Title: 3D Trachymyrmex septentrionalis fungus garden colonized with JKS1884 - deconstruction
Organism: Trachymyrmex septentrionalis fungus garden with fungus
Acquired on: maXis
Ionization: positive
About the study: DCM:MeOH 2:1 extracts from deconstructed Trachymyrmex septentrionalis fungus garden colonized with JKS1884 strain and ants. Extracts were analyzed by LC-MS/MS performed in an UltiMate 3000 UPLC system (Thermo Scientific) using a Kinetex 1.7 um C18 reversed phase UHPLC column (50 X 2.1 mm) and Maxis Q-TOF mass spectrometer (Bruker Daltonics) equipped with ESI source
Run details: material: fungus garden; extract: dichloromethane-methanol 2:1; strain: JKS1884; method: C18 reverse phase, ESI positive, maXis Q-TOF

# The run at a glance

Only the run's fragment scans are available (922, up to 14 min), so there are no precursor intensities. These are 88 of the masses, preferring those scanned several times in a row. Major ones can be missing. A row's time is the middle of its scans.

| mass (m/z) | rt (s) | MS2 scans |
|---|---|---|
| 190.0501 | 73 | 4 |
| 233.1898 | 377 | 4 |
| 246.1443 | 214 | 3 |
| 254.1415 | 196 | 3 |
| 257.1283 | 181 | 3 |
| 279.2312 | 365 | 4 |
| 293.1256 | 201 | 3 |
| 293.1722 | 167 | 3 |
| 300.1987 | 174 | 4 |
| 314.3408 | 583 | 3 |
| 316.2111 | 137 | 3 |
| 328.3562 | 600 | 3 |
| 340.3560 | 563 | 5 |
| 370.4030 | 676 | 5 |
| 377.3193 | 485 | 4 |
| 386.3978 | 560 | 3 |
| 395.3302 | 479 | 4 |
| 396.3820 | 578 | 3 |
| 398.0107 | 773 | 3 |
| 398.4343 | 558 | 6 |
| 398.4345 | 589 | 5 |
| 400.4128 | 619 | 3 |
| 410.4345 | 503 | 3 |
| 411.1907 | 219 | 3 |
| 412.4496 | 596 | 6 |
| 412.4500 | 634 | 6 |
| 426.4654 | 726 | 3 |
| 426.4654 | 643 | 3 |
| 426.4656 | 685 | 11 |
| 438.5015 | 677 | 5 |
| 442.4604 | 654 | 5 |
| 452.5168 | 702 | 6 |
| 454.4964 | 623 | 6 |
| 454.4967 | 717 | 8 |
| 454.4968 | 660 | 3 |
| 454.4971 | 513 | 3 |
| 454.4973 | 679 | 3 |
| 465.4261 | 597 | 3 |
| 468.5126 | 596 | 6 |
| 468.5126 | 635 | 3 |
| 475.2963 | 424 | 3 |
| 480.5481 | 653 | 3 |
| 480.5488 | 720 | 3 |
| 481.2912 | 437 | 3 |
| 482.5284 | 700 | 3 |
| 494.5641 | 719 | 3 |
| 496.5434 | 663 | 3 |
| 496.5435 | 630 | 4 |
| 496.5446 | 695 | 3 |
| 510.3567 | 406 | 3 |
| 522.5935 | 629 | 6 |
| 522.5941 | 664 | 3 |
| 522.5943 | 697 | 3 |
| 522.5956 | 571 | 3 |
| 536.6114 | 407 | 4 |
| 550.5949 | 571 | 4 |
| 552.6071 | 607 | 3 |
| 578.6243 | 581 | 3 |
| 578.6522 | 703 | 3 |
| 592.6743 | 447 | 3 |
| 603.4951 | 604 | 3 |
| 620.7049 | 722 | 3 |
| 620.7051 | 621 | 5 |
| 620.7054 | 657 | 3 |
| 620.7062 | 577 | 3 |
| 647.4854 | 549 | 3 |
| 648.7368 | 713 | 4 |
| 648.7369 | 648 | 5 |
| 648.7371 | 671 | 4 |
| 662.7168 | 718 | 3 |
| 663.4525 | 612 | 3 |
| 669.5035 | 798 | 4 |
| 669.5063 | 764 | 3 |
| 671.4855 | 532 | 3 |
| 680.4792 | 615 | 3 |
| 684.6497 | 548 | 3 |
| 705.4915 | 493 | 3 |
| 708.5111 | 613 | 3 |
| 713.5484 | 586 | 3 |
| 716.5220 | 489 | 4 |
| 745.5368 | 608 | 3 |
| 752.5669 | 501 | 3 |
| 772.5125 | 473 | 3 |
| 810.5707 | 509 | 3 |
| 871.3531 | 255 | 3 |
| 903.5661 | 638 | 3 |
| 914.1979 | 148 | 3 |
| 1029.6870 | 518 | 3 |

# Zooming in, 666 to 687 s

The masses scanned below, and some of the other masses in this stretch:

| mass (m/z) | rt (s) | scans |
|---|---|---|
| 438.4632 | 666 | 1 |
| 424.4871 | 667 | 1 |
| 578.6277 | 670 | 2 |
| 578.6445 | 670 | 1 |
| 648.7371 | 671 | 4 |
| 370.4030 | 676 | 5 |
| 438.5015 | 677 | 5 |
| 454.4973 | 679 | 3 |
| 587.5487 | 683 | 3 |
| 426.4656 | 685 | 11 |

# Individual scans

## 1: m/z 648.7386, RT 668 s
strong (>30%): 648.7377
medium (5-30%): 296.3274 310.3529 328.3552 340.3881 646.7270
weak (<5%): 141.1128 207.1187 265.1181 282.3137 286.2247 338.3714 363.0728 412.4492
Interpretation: Ion formula probably C45H94N+. This scan alone may not settle the call.

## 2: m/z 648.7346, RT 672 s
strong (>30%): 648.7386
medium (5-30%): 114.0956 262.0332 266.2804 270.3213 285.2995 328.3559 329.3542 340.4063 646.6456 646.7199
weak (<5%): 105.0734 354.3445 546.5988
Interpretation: Ion formula probably C45H94N+. This scan alone may not settle the call.

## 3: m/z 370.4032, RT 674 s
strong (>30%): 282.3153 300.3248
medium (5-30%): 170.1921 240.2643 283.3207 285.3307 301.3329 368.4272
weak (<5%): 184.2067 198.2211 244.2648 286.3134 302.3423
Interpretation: Ion formula probably C24H52NO+. This scan alone may not settle the call.

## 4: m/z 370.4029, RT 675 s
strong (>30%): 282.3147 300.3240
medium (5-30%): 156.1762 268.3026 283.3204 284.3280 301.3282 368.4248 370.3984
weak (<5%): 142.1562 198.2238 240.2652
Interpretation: Ion formula probably C24H52NO+. This scan alone may not settle the call. Estimated probability 0.76.
Annotated peaks: 282.3147 C19H40N+ (loss of C5H12O)

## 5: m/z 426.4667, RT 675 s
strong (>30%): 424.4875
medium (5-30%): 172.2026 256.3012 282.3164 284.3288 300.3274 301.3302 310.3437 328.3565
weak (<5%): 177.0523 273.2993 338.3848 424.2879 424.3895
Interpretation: Ion formula probably C28H60NO+. This scan alone may not settle the call.

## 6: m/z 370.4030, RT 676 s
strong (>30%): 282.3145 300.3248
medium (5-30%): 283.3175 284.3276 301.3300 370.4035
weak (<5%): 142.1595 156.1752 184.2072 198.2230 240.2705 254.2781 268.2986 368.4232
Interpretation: Ion formula probably C24H52NO+. This scan alone may not settle the call. Estimated probability 0.76.
Annotated peaks: 282.3145 C19H40N+ (loss of C5H12O) | 370.4035 C24H52NO+ (precursor)

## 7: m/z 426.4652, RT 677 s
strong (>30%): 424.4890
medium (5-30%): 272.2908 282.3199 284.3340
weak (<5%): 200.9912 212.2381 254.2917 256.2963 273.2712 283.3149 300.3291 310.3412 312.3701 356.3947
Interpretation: Ion formula probably C28H60NO+. This scan alone may not settle the call. Much of the strong signal is not assigned to this ion.

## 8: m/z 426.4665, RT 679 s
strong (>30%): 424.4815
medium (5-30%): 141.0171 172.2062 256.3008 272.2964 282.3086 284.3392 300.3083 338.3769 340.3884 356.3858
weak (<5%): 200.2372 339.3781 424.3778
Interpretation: Ion formula probably C28H60NO+.

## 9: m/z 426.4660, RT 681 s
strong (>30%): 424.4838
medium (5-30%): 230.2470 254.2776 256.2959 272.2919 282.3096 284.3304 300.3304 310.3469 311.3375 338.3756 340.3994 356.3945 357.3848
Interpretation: Ion formula C28H60NO+; adduct and structure open. This scan alone may not settle the call. Much of the strong signal is not assigned to this ion.

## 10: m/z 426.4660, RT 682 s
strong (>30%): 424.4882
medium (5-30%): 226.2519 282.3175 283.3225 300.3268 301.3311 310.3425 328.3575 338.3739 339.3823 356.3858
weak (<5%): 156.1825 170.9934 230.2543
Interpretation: Ion formula probably C28H60NO+. This scan alone may not settle the call. Much of the strong signal is not assigned to this ion.

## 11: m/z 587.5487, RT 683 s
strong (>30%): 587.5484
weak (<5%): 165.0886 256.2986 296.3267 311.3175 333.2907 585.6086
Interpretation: Ion formula C36H72N2NaO2+; adduct and structure open. Another ion of the same compound would help confirm this.

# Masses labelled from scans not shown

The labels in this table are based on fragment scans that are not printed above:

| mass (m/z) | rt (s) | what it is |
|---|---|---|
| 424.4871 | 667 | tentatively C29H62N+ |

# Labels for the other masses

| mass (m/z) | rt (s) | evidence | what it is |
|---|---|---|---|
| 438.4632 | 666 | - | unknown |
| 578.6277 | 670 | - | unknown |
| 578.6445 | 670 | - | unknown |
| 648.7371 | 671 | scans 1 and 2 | tentatively C45H94N+ |
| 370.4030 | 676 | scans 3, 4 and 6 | tentatively C24H52NO+ |
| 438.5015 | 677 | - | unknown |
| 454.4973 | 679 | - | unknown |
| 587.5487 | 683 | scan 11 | probably C36H72N2NaO2+ |
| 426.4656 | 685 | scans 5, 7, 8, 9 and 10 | tentatively C28H60NO+ |